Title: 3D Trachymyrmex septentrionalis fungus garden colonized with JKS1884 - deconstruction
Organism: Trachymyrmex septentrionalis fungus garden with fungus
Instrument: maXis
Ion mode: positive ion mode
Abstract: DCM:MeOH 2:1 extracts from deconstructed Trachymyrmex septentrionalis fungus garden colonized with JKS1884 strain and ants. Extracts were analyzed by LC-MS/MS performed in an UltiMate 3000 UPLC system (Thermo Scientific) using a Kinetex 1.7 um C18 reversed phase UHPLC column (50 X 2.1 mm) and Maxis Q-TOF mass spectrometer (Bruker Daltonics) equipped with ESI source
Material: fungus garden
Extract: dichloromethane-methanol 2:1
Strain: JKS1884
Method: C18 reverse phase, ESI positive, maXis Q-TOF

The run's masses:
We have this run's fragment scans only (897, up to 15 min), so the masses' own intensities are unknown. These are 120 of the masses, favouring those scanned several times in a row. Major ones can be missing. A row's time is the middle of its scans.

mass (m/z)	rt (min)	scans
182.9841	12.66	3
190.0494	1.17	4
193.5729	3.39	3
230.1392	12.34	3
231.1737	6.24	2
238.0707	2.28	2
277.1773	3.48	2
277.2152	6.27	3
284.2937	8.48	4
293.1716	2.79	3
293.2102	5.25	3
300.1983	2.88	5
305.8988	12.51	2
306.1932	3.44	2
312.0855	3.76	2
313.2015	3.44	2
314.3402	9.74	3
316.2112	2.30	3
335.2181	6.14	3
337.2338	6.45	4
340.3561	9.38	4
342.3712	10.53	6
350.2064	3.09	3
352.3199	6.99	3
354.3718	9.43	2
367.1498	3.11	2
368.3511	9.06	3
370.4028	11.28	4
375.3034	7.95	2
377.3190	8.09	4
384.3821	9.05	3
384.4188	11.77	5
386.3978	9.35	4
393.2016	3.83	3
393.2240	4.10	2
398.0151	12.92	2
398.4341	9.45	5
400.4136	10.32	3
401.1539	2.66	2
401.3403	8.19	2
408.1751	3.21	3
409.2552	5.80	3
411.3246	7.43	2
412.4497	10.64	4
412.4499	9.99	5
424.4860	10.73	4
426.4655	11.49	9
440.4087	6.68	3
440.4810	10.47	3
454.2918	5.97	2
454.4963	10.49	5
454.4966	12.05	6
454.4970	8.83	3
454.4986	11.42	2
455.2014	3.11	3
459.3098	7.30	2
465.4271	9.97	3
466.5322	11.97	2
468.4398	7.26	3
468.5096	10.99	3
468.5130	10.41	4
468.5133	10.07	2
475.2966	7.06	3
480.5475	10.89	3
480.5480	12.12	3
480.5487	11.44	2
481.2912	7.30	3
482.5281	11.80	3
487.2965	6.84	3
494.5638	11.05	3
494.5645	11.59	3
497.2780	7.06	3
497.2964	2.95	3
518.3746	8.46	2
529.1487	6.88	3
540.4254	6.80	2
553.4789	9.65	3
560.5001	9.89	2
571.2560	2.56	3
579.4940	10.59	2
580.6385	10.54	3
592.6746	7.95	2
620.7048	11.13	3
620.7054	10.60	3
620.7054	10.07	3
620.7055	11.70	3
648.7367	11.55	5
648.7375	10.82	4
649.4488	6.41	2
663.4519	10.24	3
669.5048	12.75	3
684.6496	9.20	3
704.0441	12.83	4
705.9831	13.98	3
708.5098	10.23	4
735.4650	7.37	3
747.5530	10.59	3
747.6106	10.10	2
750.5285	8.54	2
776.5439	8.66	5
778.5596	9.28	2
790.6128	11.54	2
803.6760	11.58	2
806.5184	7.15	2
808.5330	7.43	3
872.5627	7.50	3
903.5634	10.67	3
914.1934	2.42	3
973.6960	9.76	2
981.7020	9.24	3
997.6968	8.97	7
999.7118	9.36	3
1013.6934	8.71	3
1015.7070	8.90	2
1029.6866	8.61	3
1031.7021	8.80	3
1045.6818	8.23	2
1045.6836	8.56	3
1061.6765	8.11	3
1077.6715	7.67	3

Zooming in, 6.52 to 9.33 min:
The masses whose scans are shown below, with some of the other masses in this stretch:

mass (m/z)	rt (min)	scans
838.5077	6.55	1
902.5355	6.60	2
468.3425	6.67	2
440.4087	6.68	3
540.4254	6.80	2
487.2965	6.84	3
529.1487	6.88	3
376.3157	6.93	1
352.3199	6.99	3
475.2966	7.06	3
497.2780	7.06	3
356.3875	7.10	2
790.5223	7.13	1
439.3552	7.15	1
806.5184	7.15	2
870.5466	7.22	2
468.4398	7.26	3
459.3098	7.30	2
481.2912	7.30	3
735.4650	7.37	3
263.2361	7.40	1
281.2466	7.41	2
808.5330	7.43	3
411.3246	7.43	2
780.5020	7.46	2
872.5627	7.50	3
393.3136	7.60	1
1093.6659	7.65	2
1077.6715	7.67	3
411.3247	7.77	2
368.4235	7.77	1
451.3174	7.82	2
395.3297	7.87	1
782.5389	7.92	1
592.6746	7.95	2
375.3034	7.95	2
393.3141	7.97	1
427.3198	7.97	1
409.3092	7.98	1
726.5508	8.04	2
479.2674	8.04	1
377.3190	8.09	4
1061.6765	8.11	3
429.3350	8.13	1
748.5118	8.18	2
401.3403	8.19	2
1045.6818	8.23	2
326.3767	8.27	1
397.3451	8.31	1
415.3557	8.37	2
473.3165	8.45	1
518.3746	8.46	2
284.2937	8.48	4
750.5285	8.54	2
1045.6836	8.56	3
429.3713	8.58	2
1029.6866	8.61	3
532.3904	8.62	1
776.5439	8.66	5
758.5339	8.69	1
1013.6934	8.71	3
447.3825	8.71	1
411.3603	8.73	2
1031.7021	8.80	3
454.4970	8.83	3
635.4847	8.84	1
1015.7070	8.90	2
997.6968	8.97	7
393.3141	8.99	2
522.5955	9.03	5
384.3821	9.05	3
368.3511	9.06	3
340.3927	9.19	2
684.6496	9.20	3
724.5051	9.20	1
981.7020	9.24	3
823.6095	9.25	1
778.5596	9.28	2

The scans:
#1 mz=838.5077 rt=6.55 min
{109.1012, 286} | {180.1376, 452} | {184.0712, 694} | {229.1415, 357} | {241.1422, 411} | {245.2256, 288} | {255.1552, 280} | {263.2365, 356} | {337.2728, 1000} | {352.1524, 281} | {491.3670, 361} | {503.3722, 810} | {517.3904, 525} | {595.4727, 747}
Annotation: Low-mass fragments fit 109.1012 C8H13+.

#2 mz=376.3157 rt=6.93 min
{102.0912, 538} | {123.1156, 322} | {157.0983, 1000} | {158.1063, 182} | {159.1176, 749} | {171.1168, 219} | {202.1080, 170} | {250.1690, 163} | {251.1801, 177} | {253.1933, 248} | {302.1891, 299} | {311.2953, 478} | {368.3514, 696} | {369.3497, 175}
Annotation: Low-mass fragments fit 171.1168 C13H15+, 123.1156 C9H15+, 102.0912 C5H12NO+.

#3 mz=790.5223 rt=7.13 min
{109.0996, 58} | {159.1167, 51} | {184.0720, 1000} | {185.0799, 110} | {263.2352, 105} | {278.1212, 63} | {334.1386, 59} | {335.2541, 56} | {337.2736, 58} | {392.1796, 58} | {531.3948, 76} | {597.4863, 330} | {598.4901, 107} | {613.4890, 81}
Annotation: Ion C41H77NO11P+, likely [M+H]+ of C41H76NO11P; structure open.
Ranked candidates for C41H77NO11P [M+H]+: CCCCCCCCCCCCCCC(=O)OCC(COP(=O)(O)OCC[N+](C)(C)C)OC(=O)CC=CCC1C(O)CC(O)C1C=CC(O)CCCCC: 18% | CCCCCCCCCCCCCCC(=O)OC(COC(=O)CC=CCC1C(O)CC(O)C1C=CC(O)CCCCC)COP(=O)(O)OCC[N+](C)(C)C: 17% | CCCCCCCCCCCCCCCC(=O)OCC(COP(=O)(O)OCC[N+](C)(C)C)OC(=O)CCCCCCCC(C=CC=O)OC1CCCCO1: 10% | something else: 55%
Peak assignments: m/z 159.1167 C12H15+ | m/z 184.0720 C5H15NO4P+ | m/z 185.0799 C9H13O4+ | m/z 263.2352 C18H31O+ | m/z 334.1386 C14H25NO6P+ | m/z 337.2736 C21H37O3+

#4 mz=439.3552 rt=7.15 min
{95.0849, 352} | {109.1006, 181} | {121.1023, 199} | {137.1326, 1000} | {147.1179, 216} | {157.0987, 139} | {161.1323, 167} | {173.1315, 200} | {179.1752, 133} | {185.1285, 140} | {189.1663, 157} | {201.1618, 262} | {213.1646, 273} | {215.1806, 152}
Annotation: Composition C30H47O2+; not identified further.
Peak assignments: m/z 95.0849 C7H11+ | m/z 109.1006 C8H13+ | m/z 137.1326 C10H17+ | m/z 161.1323 C12H17+ | m/z 173.1315 C13H17+

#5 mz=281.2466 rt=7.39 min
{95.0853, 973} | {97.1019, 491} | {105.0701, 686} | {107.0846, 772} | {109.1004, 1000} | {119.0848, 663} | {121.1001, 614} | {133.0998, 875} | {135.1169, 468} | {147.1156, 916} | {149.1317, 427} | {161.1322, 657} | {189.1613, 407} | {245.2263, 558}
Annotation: Composition C18H33O2+; not identified further. Likely class: Fatty Acyls.
Peak assignments: m/z 95.0853 C7H11+ | m/z 105.0701 C8H9+ | m/z 107.0846 C8H11+ | m/z 109.1004 C8H13+ | m/z 119.0848 C9H11+ | m/z 121.1001 C9H13+ | m/z 133.0998 C10H13+ | m/z 135.1169 C10H15+ | m/z 147.1156 C11H15+ | m/z 149.1317 C11H17+ | m/z 245.2263 C18H29+ (2 H2O lost)

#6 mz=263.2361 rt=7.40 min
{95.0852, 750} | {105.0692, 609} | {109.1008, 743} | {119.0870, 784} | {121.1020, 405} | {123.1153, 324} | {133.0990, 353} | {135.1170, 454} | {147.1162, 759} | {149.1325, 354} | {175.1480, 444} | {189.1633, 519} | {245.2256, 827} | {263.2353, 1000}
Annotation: Composition C18H31O+; not identified further. Likely class: Fatty Acyls.
Peak assignments: m/z 95.0852 C7H11+ | m/z 105.0692 C8H9+ | m/z 109.1008 C8H13+ | m/z 135.1170 C10H15+ | m/z 147.1162 C11H15+ | m/z 149.1325 C11H17+ | m/z 175.1480 C13H19+ (C5H12O lost) | m/z 189.1633 C14H21+ (C4H10O lost) | m/z 245.2256 C18H29+ (H2O lost) | m/z 263.2353 C18H31O+ (precursor)

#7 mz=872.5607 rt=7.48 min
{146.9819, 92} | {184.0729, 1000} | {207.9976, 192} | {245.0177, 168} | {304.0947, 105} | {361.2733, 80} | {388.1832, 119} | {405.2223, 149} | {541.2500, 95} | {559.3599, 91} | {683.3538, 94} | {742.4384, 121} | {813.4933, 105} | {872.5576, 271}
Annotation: Tentative composition C46H83NO12P+. A better scan would help confirm this.
Peak assignments: m/z 184.0729 C5H15NO4P+ | m/z 361.2733 C23H37O3+ | m/z 405.2223 C16H38O9P+ | m/z 742.4384 C39H67O11P+• | m/z 872.5576 C46H83NO12P+ (precursor)

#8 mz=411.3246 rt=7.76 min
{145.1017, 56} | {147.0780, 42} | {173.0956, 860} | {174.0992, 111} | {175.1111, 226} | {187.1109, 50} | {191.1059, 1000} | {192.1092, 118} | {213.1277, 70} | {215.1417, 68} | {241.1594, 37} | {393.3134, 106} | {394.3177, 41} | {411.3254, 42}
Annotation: Composition C28H43O2+; not identified further.
Peak assignments: m/z 173.0956 C12H13O+ | m/z 175.1111 C12H15O+ | m/z 187.1109 C13H15O+ | m/z 191.1059 C12H15O2+ | m/z 213.1277 C15H17O+ | m/z 215.1417 C15H19O+ | m/z 393.3134 C28H41O+ (H2O lost) | m/z 411.3254 C28H43O2+ (precursor)

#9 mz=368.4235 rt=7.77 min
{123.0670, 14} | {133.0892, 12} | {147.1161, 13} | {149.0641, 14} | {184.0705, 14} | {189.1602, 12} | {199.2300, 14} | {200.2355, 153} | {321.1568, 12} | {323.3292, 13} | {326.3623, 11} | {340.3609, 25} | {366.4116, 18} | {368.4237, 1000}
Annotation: Tentative composition C25H54N+. A better scan would help confirm this.
Peak assignments: m/z 200.2355 C13H30N+ | m/z 368.4237 C25H54N+ (precursor)

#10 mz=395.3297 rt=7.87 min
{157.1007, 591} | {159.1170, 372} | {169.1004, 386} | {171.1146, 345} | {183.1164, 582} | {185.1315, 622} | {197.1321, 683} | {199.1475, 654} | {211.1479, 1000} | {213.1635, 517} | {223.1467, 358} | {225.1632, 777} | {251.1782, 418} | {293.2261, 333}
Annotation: Composition C28H43O+; not identified further. Likely class: Steroids and steroid derivatives.
Peak assignments: m/z 157.1007 C12H13+ | m/z 159.1170 C12H15+ | m/z 169.1004 C13H13+ | m/z 183.1164 C14H15+ | m/z 185.1315 C14H17+ | m/z 197.1321 C15H17+ | m/z 199.1475 C15H19+ | m/z 211.1479 C16H19+ | m/z 213.1635 C16H21+ | m/z 223.1467 C17H19+ | m/z 225.1632 C17H21+ | m/z 251.1782 C19H23+ | m/z 293.2261 C22H29+

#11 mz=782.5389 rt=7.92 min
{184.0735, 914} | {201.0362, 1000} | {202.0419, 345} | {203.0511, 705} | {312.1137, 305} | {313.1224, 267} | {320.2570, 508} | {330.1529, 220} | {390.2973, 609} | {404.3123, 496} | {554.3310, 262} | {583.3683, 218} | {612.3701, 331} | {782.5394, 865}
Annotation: No annotation.

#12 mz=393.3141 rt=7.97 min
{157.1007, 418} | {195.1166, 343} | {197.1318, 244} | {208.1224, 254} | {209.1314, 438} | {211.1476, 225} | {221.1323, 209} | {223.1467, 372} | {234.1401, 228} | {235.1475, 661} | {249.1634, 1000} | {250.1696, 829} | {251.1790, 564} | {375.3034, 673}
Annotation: Tentative composition C28H41O+.
Peak assignments: m/z 157.1007 C12H13+ | m/z 195.1166 C15H15+ | m/z 197.1318 C15H17+ | m/z 209.1314 C16H17+ | m/z 211.1476 C16H19+ | m/z 221.1323 C17H17+ | m/z 223.1467 C17H19+ | m/z 234.1401 C18H18+• | m/z 235.1475 C18H19+ | m/z 249.1634 C19H21+ | m/z 250.1696 C19H22+• | m/z 251.1790 C19H23+ | m/z 375.3034 C28H39+ (H2O lost)

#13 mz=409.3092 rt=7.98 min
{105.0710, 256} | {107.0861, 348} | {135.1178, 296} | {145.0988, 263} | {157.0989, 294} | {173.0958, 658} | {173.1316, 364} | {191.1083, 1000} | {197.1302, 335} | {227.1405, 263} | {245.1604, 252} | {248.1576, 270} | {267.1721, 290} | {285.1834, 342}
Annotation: Tentative composition C28H41O2+. A better scan would help confirm this.

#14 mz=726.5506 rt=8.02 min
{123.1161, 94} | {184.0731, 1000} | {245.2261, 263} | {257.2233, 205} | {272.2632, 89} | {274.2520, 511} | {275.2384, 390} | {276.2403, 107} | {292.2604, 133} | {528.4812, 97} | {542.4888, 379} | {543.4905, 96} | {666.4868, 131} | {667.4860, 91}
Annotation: Low-mass fragments fit 123.1161 C9H15+.

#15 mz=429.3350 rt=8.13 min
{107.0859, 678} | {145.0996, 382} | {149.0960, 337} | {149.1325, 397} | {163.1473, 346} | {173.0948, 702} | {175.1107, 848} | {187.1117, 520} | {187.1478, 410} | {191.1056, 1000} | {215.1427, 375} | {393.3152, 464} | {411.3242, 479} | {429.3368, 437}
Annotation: Ion C28H45O3+, likely [M+H]+ of C28H44O3; structure open.
Ranked candidates for C28H44O3 [M+H]+: Ergosterol peroxide, CC(C)C(C)C=CC(C)C1CCC2C1(C)CCC1C23C=CC2(CC(O)CCC12C)OO3: 31% | CC(C)CC=CC(C)C1CCC2C1(C)CCC1C23C=CC2(CC(C)(O)CCC12C)OO3: 9% | CC(C)C(C)C=CC(C)C1CCC2(C)C1CCC1C3(C)CCC(O)CC34C=CC12OO4: 4% | something else: 56%
Peak assignments: m/z 107.0859 C8H11+ | m/z 149.0960 C10H13O+ | m/z 149.1325 C11H17+ | m/z 163.1473 C12H19+ | m/z 173.0948 C12H13O+ | m/z 175.1107 C12H15O+ | m/z 187.1117 C13H15O+ | m/z 187.1478 C14H19+ | m/z 191.1056 C12H15O2+ | m/z 215.1427 C15H19O+ | m/z 393.3152 C28H41O+ (2 H2O lost) | m/z 411.3242 C28H43O2+ (H2O lost) | m/z 429.3368 C28H45O3+ (precursor)

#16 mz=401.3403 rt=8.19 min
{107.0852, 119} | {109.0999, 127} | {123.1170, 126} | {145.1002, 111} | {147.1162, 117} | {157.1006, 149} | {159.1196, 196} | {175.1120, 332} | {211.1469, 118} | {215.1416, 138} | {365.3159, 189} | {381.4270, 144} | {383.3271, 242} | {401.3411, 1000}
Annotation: Composition C27H45O2+; not identified further.
Peak assignments: m/z 107.0852 C8H11+ | m/z 109.0999 C8H13+ | m/z 123.1170 C9H15+ | m/z 145.1002 C11H13+ | m/z 147.1162 C11H15+ | m/z 157.1006 C12H13+ | m/z 175.1120 C12H15O+ | m/z 211.1469 C16H19+ | m/z 215.1416 C15H19O+ | m/z 401.3411 C27H45O2+ (precursor)

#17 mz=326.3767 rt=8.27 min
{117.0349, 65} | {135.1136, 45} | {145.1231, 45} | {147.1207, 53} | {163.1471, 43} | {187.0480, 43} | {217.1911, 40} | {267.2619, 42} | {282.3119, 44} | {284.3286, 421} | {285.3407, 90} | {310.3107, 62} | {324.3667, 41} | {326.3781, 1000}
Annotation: Composition C22H48N+; not identified further. A better scan would help confirm this.

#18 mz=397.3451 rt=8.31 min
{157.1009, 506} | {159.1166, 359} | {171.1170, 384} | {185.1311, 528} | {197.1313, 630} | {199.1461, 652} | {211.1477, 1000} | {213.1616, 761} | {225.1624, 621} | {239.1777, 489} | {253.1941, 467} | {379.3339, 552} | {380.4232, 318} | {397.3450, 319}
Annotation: Composition C28H45O+; not identified further. Likely class: Steroids and steroid derivatives.
Peak assignments: m/z 157.1009 C12H13+ | m/z 159.1166 C12H15+ | m/z 171.1170 C13H15+ | m/z 185.1311 C14H17+ | m/z 197.1313 C15H17+ | m/z 211.1477 C16H19+ | m/z 225.1624 C17H21+ | m/z 239.1777 C18H23+ | m/z 253.1941 C19H25+ | m/z 379.3339 C28H43+ (H2O lost) | m/z 397.3450 C28H45O+ (precursor)

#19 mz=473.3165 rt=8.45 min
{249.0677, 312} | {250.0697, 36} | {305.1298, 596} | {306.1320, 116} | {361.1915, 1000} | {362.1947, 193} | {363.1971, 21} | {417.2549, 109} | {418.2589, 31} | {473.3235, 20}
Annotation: Ion C29H46O3P+, likely [M+H]+ of C29H45O3P; structure open.
Ranked candidates for C29H45O3P [M+H]+: CC(C)(C)c1ccc(OP(C)(=O)Oc2ccc(C(C)(C)C)cc2C(C)(C)C)c(C(C)(C)C)c1: 25% | bis(2,4-ditert-butylphenyl) methyl phosphite, COP(Oc1ccc(C(C)(C)C)cc1C(C)(C)C)Oc1ccc(C(C)(C)C)cc1C(C)(C)C: 14% | Cc1cc(C(C)(C)C)c(OP(O)Oc2ccc(C(C)(C)C)cc2C(C)(C)C)c(C(C)(C)C)c1: 11% | something else: 50%
Peak assignments: m/z 305.1298 C17H22O3P+ | m/z 361.1915 C21H30O3P+ | m/z 417.2549 C25H38O3P+ (C4H8 lost)

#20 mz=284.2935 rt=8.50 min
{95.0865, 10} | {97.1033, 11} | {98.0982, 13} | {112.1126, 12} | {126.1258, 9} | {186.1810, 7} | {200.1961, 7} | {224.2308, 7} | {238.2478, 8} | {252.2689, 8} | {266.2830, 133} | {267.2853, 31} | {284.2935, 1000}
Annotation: Ion C18H38NO+, likely [M+H]+ of C18H37NO; structure open.
Ranked candidates for C18H37NO [M+H]+: N-octadecylidenehydroxylamine, CCCCCCCCCCCCCCCCCC=NO: 32% | N-octadecan-2-ylidenehydroxylamine, CCCCCCCCCCCCCCCCC(C)=NO: 13% | something else: 55%
Peak assignments: m/z 112.1126 C7H14N+ | m/z 252.2689 C17H34N+ (CH4O lost) | m/z 266.2830 C18H36N+ (H2O lost) | m/z 284.2935 C18H38NO+ (precursor)

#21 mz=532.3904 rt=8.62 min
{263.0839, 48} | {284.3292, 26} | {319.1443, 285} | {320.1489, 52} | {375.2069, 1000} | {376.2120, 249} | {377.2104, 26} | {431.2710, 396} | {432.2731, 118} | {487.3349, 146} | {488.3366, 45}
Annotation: Composition C32H55NO3P+; not identified further. Likely class: Benzene and substituted derivatives.
Peak assignments: m/z 319.1443 C18H24O3P+ | m/z 375.2069 C22H32O3P+ | m/z 431.2710 C26H40O3P+

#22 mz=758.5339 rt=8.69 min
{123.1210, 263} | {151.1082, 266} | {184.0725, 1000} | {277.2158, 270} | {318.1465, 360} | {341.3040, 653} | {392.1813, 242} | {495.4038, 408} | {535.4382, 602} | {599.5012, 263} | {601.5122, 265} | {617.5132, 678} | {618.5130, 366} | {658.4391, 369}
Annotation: Composition C41H77NO9P+; not identified further.

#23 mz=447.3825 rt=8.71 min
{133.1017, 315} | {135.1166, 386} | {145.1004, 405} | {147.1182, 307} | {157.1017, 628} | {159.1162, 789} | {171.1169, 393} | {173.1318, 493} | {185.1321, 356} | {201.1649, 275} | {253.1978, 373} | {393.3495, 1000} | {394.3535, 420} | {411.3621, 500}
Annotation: Ion C29H51O3+, likely [M+H]+ of C29H50O3; structure open.
Peak assignments: m/z 133.1017 C10H13+ | m/z 135.1166 C10H15+ | m/z 145.1004 C11H13+ | m/z 159.1162 C12H15+ | m/z 171.1169 C13H15+ | m/z 173.1318 C13H17+ | m/z 185.1321 C14H17+ | m/z 393.3495 C29H45+ (3 H2O lost) | m/z 411.3621 C29H47O+ (2 H2O lost)

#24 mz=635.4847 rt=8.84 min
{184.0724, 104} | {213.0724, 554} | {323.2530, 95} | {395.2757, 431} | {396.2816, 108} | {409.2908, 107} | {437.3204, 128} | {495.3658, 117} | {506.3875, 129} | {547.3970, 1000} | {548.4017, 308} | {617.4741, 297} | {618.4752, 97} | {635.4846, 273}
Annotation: Neutral losses: H2O to 617.4741. Tentative formulas, best first: C36H68NaO7+ 0.76. The first would be C36H68O7 as [M+Na]+. Assuming C36H68NaO7+: peaks explained: 617.4741 C36H66NaO6+, 547.3970 C31H56NaO6+, 437.3204 C24H46NaO5+, 409.2908 C22H42NaO5+, 323.2530 C18H36NaO3+, 213.0724 C8H14NaO5+.

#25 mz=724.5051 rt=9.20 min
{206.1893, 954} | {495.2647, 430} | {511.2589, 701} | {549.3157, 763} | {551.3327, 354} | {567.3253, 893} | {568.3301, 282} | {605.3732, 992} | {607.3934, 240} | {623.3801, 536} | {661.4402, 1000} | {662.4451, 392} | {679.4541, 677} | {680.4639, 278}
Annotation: Not annotated.

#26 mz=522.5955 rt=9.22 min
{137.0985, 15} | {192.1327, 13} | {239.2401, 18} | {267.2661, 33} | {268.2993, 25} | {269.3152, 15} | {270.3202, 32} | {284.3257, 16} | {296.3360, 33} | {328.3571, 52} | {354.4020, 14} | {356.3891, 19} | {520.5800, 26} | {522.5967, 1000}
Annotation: Tentative composition C36H76N+.

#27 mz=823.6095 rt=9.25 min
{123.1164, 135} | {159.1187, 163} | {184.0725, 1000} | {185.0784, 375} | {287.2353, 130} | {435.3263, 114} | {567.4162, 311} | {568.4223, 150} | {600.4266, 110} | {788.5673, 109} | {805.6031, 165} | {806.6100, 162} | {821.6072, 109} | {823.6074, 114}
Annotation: Low-mass fragments fit 123.1164 C9H15+.

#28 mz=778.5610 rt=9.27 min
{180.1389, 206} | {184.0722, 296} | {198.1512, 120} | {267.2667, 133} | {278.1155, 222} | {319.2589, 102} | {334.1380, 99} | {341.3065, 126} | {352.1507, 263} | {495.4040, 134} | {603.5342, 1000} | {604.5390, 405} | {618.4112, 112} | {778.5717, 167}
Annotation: Probably PE 36:1;O2, C41H80NO10P, as [M+H]+. A better scan would help confirm this.
Peak assignments: m/z 184.0722 C5H15NO4P+ | m/z 267.2667 C18H35O+ | m/z 341.3065 C24H39N+• | m/z 352.1507 C14H27NO7P+ | m/z 495.4040 C30H55O5+ | m/z 603.5342 C39H71O4+ | m/z 618.4112 C32H61NO8P+

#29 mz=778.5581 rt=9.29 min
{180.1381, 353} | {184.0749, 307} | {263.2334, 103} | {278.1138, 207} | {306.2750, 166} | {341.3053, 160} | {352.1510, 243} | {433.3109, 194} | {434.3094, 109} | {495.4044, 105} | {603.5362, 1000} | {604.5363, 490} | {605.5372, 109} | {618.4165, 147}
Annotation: Tentative composition C41H81NO10P+.
Peak assignments: m/z 180.1381 C11H18NO+ | m/z 184.0749 C12H10NO+ | m/z 278.1138 C11H21NO5P+ | m/z 341.3053 C21H41O3+ | m/z 352.1510 C14H27NO7P+ | m/z 434.3094 C22H44NO7+ | m/z 495.4044 C30H55O5+

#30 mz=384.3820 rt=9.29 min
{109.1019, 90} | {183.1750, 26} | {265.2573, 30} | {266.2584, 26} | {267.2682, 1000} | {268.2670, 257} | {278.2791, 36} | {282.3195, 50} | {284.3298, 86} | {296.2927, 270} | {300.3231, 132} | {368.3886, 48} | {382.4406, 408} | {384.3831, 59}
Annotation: Tentative composition C24H50NO2+. A better scan would help confirm this.
Peak assignments: m/z 267.2682 C18H35O+ | m/z 284.3298 C19H42N+ | m/z 296.2927 C19H38NO+ (C5H12O lost) | m/z 384.3831 C24H50NO2+ (precursor)

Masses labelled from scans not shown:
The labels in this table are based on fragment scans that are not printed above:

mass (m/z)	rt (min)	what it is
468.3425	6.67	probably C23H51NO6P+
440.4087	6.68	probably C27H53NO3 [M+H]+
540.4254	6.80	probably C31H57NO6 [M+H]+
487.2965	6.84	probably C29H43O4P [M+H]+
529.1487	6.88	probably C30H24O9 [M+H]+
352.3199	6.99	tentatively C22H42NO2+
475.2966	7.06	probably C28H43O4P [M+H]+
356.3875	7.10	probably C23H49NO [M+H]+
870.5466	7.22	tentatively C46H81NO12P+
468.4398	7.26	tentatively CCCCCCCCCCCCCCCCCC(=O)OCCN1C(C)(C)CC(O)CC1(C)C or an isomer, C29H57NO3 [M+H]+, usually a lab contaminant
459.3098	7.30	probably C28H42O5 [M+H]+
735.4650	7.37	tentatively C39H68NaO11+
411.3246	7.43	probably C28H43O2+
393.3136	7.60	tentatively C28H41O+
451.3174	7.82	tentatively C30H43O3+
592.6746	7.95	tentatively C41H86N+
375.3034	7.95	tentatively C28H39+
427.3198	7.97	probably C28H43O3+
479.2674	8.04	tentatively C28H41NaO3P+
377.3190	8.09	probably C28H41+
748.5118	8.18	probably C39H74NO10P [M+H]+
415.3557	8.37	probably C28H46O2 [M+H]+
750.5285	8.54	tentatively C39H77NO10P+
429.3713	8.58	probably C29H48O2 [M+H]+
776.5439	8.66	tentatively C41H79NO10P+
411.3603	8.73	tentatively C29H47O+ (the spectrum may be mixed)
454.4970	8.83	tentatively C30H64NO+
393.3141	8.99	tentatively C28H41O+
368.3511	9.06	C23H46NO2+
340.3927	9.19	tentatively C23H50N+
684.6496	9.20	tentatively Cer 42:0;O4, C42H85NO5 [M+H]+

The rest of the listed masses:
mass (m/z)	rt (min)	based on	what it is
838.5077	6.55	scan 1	unknown
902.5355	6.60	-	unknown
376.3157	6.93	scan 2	unknown
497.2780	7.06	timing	probably [M+Na]+ of the molecule that gives 475.2966 (C28H43O4P)
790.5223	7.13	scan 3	probably C41H76NO11P [M+H]+
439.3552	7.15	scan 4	C30H47O2+
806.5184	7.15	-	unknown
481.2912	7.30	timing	probably [M+Na]+ of the molecule that gives 459.3098 (C28H42O5)
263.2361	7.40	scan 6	C18H31O+
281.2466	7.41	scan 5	C18H33O2+
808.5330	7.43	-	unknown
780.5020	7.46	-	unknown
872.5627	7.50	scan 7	tentatively C46H83NO12P+
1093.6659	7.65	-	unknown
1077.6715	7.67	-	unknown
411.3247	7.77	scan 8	C28H43O2+
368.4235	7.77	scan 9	tentatively C25H54N+
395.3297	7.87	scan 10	C28H43O+
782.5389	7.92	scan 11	unknown
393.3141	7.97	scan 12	tentatively C28H41O+
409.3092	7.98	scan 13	tentatively C28H41O2+
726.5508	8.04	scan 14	unknown
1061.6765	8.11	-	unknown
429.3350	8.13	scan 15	probably C28H44O3 [M+H]+
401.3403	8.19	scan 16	C27H45O2+
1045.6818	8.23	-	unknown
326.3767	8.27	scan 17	probably C22H48N+
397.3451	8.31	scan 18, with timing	probably [M+H-H2O]+ of the molecule that gives 415.3557 (C28H46O2)
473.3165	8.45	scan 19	probably C29H45O3P [M+H]+
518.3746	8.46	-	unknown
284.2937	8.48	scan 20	probably C18H37NO [M+H]+
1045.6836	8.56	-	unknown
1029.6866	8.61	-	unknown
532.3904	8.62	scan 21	C32H55NO3P+
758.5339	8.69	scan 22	probably C41H77NO9P+
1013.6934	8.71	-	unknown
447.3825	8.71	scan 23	probably C29H50O3 [M+H]+
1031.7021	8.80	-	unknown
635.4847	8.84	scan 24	unknown
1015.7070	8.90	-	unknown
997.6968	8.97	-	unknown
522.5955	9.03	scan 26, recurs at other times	tentatively C36H76N+ (perhaps background, or a peak's tail)
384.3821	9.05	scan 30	tentatively C24H50NO2+
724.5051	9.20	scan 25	unknown
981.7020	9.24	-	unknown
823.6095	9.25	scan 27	unknown
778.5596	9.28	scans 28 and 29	likely PE 36:1;O2, C41H80NO10P [M+H]+

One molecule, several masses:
- At 7.06 min, 2 masses probably come from one molecule, C28H43O4P: 475.2966 [M+H]+ and 497.2780 [M+Na]+.
- At 7.30 min, 2 masses probably come from one molecule, C28H42O5: 459.3098 [M+H]+ and 481.2912 [M+Na]+.
- At 8.37 min, 2 masses probably come from one molecule, C28H46O2: 415.3557 [M+H]+ and 397.3451 [M+H-H2O]+.